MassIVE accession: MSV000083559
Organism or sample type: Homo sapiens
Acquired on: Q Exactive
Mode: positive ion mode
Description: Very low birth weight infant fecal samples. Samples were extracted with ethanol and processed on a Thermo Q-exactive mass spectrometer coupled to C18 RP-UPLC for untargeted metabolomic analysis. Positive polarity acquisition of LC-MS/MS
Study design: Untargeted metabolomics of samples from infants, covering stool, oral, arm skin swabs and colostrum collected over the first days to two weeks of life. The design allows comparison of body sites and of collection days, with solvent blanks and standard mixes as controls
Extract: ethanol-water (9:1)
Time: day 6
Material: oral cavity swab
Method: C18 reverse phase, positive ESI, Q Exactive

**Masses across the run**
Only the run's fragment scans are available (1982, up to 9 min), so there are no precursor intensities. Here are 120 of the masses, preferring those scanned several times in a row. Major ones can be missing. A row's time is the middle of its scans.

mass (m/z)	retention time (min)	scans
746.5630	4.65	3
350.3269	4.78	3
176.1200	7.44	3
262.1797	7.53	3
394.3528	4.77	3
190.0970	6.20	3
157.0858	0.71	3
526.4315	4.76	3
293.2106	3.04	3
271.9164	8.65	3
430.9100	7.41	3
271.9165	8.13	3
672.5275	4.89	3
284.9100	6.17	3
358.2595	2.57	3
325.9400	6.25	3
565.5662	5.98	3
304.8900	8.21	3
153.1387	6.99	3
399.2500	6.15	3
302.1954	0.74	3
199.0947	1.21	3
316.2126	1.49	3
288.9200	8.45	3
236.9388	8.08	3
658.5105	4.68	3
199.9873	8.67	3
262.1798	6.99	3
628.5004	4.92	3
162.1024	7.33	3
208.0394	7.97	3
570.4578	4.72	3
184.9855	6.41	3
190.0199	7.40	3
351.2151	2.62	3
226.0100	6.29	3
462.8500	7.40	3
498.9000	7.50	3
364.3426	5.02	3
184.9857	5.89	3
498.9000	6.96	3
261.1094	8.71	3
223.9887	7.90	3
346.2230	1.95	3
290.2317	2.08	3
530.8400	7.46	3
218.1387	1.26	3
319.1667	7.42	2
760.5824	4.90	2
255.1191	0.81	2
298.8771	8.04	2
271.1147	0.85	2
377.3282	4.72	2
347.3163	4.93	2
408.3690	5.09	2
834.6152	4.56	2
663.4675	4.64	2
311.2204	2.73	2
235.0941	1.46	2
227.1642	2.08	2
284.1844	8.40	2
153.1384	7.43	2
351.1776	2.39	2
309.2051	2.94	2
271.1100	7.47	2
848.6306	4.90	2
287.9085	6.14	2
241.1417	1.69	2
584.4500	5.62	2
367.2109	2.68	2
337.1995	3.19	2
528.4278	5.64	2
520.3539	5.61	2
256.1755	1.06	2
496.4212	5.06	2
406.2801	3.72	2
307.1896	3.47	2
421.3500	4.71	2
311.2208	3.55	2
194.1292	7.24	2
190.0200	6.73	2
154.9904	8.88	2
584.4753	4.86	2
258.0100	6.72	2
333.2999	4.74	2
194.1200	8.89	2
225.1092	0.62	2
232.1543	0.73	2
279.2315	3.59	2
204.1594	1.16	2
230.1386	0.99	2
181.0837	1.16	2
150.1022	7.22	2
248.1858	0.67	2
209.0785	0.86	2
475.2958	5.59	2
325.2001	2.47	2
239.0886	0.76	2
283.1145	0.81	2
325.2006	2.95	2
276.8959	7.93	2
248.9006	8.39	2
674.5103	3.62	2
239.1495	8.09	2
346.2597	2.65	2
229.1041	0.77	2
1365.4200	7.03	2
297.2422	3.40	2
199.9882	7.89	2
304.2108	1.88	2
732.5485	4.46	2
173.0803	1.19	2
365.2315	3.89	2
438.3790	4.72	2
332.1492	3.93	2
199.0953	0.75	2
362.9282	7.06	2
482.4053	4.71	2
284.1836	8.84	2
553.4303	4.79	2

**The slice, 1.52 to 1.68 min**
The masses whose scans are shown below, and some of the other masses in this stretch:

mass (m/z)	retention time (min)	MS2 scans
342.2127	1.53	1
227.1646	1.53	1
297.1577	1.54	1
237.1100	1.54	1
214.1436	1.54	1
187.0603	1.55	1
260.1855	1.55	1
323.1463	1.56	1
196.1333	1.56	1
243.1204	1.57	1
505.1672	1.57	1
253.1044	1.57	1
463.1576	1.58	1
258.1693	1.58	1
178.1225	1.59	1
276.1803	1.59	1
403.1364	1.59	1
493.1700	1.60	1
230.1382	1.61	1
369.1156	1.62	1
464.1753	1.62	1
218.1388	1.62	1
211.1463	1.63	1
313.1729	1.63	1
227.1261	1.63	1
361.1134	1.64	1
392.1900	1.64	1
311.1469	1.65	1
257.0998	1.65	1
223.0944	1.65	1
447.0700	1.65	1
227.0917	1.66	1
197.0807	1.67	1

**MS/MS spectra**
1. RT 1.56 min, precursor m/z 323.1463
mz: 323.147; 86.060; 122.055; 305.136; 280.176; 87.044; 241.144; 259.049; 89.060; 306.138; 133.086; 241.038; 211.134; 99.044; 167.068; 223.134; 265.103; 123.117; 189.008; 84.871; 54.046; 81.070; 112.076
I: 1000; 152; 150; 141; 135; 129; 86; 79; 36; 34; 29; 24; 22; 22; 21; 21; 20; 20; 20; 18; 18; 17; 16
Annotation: Ion formula probably C15H24NaO6+. A better scan would help confirm this.

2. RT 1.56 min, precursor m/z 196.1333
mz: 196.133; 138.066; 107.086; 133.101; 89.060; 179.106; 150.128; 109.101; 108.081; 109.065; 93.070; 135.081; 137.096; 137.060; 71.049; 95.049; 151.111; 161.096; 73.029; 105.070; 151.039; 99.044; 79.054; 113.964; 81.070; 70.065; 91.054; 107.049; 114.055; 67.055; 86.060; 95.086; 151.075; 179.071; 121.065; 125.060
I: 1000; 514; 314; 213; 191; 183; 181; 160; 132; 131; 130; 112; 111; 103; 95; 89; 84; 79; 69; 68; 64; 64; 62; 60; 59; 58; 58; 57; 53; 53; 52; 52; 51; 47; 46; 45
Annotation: Ion formula C11H18NO2+; adduct and structure open.
Fragment ions:
  67.055 C5H7+
  70.065 C4H8N+
  71.049 C4H7O+
  73.029 C3H5O2+
  79.054 C6H7+
  81.070 C6H9+
  86.060 C4H8NO+
  91.054 C7H7+
  93.070 C7H9+
  95.049 C6H7O+
  95.086 C7H11+
  99.044 C5H7O2+ (loss of C6H11N)
  105.070 C8H9+ (loss of C3H9NO2)
  107.049 C7H7O+ (loss of C4H11NO)
  107.086 C8H11+ (loss of C3H7NO2)
  108.081 C7H10N+ (loss of C4H8O2)
  109.065 C7H9O+ (loss of C4H9NO)
  109.101 C8H13+ (loss of C3H5NO2)
  114.055 C5H8NO2+ (loss of C6H10)
  121.065 C8H9O+ (loss of C3H9NO)
  125.060 C7H9O2+ (loss of C4H9N)
  133.101 C10H13+ (loss of CH5NO2)
  135.081 C9H11O+ (loss of C2H7NO)
  137.060 C8H9O2+ (loss of C3H9N)
  137.096 C9H13O+ (loss of C2H5NO)
  150.128 C10H16N+ (loss of CH2O2)
  151.075 C9H11O2+ (loss of C2H7N)
  151.111 C10H15O+ (loss of CH3NO)
  161.096 C11H13O+ (loss of H2O + NH3)
  179.106 C11H15O2+ (loss of NH3)
  196.133 C11H18NO2+ (precursor)

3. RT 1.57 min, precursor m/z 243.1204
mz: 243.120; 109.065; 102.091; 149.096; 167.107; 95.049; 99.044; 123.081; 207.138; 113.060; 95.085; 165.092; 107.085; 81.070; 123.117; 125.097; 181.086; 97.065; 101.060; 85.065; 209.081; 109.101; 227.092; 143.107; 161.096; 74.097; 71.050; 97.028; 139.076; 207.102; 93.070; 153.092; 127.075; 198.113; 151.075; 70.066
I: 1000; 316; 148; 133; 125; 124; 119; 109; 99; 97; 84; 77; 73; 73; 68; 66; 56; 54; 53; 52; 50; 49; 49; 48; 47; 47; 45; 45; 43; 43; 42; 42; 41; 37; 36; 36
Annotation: Small ions: 143.107 C8H15O2+, 107.085 C8H11+, 93.070 C7H9+, 81.070 C6H9+, 74.097 C4H12N+, 71.050 C4H7O+, 70.066 C4H8N+. No formula scored well. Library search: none.

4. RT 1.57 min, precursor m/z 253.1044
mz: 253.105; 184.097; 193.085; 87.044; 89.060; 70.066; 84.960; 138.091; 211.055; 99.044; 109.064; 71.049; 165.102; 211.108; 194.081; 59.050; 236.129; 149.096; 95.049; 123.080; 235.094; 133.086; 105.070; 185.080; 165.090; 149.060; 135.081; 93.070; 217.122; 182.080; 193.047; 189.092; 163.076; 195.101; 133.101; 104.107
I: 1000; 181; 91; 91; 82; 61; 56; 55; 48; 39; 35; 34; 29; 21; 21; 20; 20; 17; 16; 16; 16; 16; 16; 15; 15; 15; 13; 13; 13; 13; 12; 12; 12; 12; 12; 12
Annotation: Small ions: 104.107 C5H14NO+, 93.070 C7H9+, 89.060 C4H9O2+, 87.044 C4H7O2+, 71.049 C4H7O+, 59.050 C3H7O+. Candidate ion formulas, none certain: C7H18N4O4P+ 0.20. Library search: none.

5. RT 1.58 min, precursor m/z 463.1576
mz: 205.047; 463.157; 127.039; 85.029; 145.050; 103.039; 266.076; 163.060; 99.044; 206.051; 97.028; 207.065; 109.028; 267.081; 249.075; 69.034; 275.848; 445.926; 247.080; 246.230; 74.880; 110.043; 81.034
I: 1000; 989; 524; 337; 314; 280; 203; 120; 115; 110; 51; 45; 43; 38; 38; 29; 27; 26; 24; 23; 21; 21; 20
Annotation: [M+Na]+ of C21H28O10; best candidate, uncertain: COc1cc(C(O)C(CO)Oc2c(OC)cc(C(O)C(O)CO)cc2OC)ccc1O. A better scan would help confirm this.
Fragment ions:
  85.029 C4H5O2+
  97.028 C5H5O2+
  99.044 C5H7O2+
  103.039 C4H7O3+
  109.028 C6H5O2+
  127.039 C6H7O3+
  145.050 C6H9O4+
  163.060 C6H11O5+
  205.047 C9H10NaO4+
  207.065 C11H11O4+
  266.076 C11H15NaO6+•
  463.157 C21H28NaO10+ (precursor)
Chance of each structure for C21H28O10 [M+Na]+:
  COc1cc(C(O)C(CO)Oc2c(OC)cc(C(O)C(O)CO)cc2OC)ccc1O (55%)
  other (45%)

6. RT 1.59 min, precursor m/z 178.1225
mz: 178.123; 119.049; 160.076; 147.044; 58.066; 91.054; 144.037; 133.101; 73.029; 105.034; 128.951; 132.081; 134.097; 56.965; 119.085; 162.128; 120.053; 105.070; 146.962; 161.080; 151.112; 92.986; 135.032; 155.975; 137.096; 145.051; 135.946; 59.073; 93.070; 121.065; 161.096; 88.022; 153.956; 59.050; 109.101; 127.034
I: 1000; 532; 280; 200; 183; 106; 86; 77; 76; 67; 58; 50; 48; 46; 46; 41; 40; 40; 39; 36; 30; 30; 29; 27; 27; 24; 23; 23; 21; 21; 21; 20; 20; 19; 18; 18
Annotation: Likely formula C11H15NO ([M+H]+, ion C11H16NO+).
Fragment ions:
  58.066 C3H8N+
  91.054 C7H7+ (loss of C4H9NO)
  93.070 C7H9+ (loss of C4H7NO)
  105.034 C7H5O+ (loss of C4H11N)
  105.070 C8H9+ (loss of C3H7NO)
  119.049 C8H7O+ (loss of C3H9N)
  119.085 C9H11+ (loss of C2H5NO)
  121.065 C8H9O+ (loss of C3H7N)
  132.081 C9H10N+ (loss of C2H6O)
  133.101 C10H13+ (loss of CH3NO)
  134.097 C9H12N+ (loss of C2H4O)
  137.096 C9H13O+ (loss of C2H3N)
  151.112 C10H15O+ (loss of HCN)
  161.096 C11H13O+ (loss of NH3)
  178.123 C11H16NO+ (precursor)

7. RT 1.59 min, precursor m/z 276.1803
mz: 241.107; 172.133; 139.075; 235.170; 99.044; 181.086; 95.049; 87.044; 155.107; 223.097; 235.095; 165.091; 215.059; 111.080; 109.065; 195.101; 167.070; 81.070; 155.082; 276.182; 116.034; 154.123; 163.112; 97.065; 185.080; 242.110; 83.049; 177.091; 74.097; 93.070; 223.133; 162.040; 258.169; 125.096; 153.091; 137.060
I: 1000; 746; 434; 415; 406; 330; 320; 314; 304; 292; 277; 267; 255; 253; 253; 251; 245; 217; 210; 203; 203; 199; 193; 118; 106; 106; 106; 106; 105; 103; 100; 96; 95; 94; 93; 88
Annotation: Likely formula C13H25NO5 ([M+H]+, ion C13H26NO5+). A better scan would help confirm this.
Fragment ions:
  74.097 C4H12N+
  81.070 C6H9+
  83.049 C5H7O+
  87.044 C4H7O2+
  93.070 C7H9+
  95.049 C6H7O+
  97.065 C6H9O+
  99.044 C5H7O2+
  109.065 C7H9O+
  111.080 C7H11O+
  116.034 C4H6NO3+
  125.096 C8H13O+
  137.060 C8H9O2+
  139.075 C8H11O2+
  154.123 C9H16NO+
  155.107 C9H15O2+
  162.040 C5H8NO5+
  163.112 C11H15O+
  165.091 C10H13O2+
  172.133 C9H18NO2+
  177.091 C11H13O2+
  181.086 C10H13O3+
  195.101 C11H15O3+
  223.133 C13H19O3+ (loss of 2 H2O + NH3)
  258.169 C13H24NO4+ (loss of H2O)
  276.182 C13H26NO5+ (precursor)
Chance of each structure for C13H25NO5 [M+H]+:
  CCCCOCC(=O)OC(CC(=O)[O-])C[N+](C)(C)C (in silico) (16%)
  other (84%)

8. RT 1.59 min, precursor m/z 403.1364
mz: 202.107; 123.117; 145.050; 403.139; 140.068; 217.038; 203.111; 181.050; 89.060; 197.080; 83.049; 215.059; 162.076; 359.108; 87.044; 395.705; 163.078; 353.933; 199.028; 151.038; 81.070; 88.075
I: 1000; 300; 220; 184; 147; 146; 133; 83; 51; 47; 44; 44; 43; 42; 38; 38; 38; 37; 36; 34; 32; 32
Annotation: Ion formula probably C19H24NaO8+. Another ion of the same compound would help confirm this. Much of the strong signal is not assigned to this ion.

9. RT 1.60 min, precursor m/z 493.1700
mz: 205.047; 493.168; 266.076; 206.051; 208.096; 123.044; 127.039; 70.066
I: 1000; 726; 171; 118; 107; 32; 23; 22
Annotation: Likely formula C22H30O11 ([M+Na]+, ion C22H30NaO11+).
Fragment ions:
  205.047 C9H10NaO4+
  266.076 C11H15NaO6+•
  493.168 C22H30NaO11+ (precursor)
Chance of each structure for C22H30O11 [M+Na]+:
  COc1cc(C(O)C(CO)Oc2c(OC)cc(C(O)C(O)CO)cc2OC)cc(OC)c1O (in silico) (18%)
  other (82%)

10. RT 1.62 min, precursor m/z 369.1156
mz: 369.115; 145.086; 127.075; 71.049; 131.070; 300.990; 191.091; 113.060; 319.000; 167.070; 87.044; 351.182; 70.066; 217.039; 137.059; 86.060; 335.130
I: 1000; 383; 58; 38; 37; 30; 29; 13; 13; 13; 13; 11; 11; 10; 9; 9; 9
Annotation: Likely formula C15H22O9 ([M+Na]+, ion C15H22NaO9+). A better scan would help confirm this.
Fragment ions:
  71.049 C4H7O+
  127.075 C7H11O2+
  131.070 C6H11O3+
  145.086 C7H13O3+
  191.091 C8H15O5+
  369.115 C15H22NaO9+ (precursor)

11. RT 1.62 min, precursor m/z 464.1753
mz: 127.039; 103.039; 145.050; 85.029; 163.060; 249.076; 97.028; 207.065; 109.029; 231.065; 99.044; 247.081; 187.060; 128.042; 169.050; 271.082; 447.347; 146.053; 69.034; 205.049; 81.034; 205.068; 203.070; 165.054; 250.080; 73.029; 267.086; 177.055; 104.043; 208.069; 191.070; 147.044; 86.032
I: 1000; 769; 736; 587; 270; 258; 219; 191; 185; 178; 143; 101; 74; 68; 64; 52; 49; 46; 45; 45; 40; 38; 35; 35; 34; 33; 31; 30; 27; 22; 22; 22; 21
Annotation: Tentatively COc1cc(OC2OC(COC(=O)CC(C)(O)CC(=O)O)C(O)C(O)C2O)ccc1O or a related isomer (C19H26O12, [M+NH4]+).
Fragment ions:
  69.034 C4H5O+
  85.029 C4H5O2+
  97.028 C5H5O2+
  99.044 C5H7O2+
  103.039 C4H7O3+
  109.029 C6H5O2+
  127.039 C6H7O3+
  145.050 C6H9O4+
  163.060 C6H11O5+
  169.050 C8H9O4+
  187.060 C8H11O5+
  205.049 C11H9O4+
  207.065 C11H11O4+
  231.065 C13H11O4+
  247.081 C10H15O7+
  249.076 C13H13O5+
  271.082 C12H15O7+
Chance of each structure for C19H26O12 [M+NH4]+:
  COc1cc(OC2OC(COC(=O)CC(C)(O)CC(=O)O)C(O)C(O)C2O)ccc1O (28%)
  other (72%)

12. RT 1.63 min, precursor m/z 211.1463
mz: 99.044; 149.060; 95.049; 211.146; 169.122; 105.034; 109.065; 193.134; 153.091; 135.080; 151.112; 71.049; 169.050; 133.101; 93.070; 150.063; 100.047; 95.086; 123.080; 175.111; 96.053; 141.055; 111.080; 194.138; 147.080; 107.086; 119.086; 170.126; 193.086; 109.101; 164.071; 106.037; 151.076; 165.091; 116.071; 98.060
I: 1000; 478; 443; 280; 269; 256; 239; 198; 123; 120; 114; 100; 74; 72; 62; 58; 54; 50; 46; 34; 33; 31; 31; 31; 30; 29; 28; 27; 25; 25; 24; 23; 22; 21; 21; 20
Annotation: Small ions: 133.101 C10H13+, 95.086 C7H11+, 93.070 C7H9+, 71.049 C4H7O+. No formula scored well. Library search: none.

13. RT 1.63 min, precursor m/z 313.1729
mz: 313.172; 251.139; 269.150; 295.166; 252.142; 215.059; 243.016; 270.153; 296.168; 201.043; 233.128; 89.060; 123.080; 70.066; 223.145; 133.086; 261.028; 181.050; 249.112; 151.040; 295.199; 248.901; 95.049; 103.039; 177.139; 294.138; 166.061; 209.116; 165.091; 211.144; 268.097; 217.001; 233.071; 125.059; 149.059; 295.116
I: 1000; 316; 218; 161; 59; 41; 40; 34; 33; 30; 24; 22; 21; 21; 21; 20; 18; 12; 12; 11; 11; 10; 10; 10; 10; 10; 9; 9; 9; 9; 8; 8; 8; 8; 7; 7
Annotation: Small ions: 89.060 C4H9O2+, 70.066 C4H8N+. No formula scored well. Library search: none.

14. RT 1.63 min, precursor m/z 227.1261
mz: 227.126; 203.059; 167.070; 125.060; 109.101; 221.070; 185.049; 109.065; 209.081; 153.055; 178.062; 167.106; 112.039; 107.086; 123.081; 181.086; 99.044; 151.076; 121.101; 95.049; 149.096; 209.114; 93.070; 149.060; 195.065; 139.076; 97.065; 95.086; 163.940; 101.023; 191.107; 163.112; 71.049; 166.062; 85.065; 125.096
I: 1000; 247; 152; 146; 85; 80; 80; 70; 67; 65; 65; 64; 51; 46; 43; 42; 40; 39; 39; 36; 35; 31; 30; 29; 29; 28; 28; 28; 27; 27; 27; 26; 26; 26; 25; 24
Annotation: Neutral losses: C2H4O2 to 167.106. Small ions: 121.101 C9H13+, 109.101 C8H13+, 107.086 C8H11+, 101.023 C4H5O3+, 95.086 C7H11+, 93.070 C7H9+, 71.049 C4H7O+. No formula scored well. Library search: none.

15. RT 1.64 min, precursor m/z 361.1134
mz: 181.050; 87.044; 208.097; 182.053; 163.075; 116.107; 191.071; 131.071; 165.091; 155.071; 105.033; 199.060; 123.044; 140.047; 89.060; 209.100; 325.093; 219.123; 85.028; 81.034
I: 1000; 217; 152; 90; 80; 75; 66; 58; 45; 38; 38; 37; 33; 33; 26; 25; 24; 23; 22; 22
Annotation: Tentatively COc1cc(C(=O)OCC2OC(O)C(O)C(O)C2O)cc(OC)c1O or a related isomer (C15H20O10, [M+H]+).
Fragment ions:
  87.044 C4H7O2+
  131.071 C6H11O3+
  163.075 C10H11O2+
  165.091 C10H13O2+
  181.050 C9H9O4+
  191.071 C11H11O3+

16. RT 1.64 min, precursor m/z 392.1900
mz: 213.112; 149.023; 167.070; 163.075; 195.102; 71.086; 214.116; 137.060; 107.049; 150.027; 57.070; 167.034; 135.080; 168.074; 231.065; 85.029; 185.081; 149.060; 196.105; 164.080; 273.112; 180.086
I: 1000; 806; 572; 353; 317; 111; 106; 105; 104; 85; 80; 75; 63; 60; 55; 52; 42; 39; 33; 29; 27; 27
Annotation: Tentatively Dihydrosyringin, COc1cc(CCCO)cc(OC)c1OC1OC(CO)C(O)C(O)C1O or a related isomer (C17H26O9, [M+NH4]+).
Fragment ions:
  57.070 C4H9+
  71.086 C5H11+
  85.029 C4H5O2+
  107.049 C7H7O+
  135.080 C9H11O+
  137.060 C8H9O2+
  149.023 C8H5O3+
  163.075 C10H11O2+
  167.034 C8H7O4+
  167.070 C9H11O3+
  185.081 C9H13O4+
  195.102 C11H15O3+
  213.112 C11H17O4+

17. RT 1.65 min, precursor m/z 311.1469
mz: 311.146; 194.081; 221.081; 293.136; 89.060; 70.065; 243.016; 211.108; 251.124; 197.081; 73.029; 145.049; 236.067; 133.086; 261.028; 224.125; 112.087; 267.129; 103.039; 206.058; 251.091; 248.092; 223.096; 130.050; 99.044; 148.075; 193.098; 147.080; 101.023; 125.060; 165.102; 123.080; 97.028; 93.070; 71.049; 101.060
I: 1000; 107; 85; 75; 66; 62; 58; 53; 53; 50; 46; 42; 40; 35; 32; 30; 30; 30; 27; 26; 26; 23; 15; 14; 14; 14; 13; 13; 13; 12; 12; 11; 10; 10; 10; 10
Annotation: Neutral losses: H2O to 293.136. Small ions: 130.050 C5H8NO3+, 103.039 C4H7O3+, 101.023 C4H5O3+, 93.070 C7H9+, 89.060 C4H9O2+, 73.029 C3H5O2+, 70.065 C4H8N+. No formula scored well. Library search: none.

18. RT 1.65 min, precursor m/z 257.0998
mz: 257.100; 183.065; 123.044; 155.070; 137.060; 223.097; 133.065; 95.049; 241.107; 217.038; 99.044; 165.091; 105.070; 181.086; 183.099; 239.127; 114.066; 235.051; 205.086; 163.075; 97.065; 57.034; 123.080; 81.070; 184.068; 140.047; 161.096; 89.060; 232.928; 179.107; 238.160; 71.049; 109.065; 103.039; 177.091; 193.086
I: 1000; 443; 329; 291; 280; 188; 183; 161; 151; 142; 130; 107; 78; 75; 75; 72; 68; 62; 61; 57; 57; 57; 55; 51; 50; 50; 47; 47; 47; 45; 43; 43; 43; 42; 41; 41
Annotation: Ion formula probably C15H14NO3+. What was isolated is the M+1 isotope of that ion.

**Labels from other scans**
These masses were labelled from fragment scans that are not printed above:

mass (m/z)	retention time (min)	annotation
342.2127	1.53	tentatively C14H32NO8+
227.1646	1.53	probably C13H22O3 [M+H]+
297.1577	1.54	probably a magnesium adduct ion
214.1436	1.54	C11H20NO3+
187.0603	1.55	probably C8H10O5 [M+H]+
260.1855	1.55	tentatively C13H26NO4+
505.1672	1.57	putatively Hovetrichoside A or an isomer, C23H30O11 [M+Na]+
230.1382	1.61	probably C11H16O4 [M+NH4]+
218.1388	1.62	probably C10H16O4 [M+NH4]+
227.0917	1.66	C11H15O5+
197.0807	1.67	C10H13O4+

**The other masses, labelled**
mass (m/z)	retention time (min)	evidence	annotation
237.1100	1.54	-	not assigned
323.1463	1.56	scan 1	tentatively C15H24NaO6+
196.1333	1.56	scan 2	C11H18NO2+
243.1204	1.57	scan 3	not assigned
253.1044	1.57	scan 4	not assigned
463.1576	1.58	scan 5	tentatively COc1cc(C(O)C(CO)Oc2c(OC)cc(C(O)C(O)CO)cc2OC)ccc1O, C21H28O10 [M+Na]+
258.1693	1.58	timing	probably [M+H-H2O]+ of the molecule that gives 276.1803 (C13H25NO5)
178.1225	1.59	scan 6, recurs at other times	probably C11H15NO [M+H]+ (perhaps background, or a peak's tail)
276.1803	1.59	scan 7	probably C13H25NO5 [M+H]+
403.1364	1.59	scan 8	tentatively C19H24NaO8+ (the spectrum may be mixed)
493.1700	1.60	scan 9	probably C22H30O11 [M+Na]+
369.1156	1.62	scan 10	probably C15H22O9 [M+Na]+
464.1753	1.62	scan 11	tentatively COc1cc(OC2OC(COC(=O)CC(C)(O)CC(=O)O)C(O)C(O)C2O)ccc1O or an isomer, C19H26O12 [M+NH4]+
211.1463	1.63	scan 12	not assigned
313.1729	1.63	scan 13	not assigned
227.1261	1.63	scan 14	not assigned
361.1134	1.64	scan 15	tentatively COc1cc(C(=O)OCC2OC(O)C(O)C(O)C2O)cc(OC)c1O or an isomer, C15H20O10 [M+H]+
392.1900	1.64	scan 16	tentatively Dihydrosyringin or an isomer, C17H26O9 [M+NH4]+
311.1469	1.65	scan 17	not assigned
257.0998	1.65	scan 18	perhaps an isotope peak of C15H14NO3+
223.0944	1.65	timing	probably [M+Na]+ of the molecule that gives 218.1388 (C10H16O4)
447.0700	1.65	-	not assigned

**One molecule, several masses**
- At 1.59 min, 2 masses probably come from one molecule, C13H25NO5: 276.1803 [M+H]+ and 258.1693 [M+H-H2O]+.
- At 1.62 min, 2 masses probably come from one molecule, C10H16O4: 218.1388 [M+NH4]+ and 223.0944 [M+Na]+.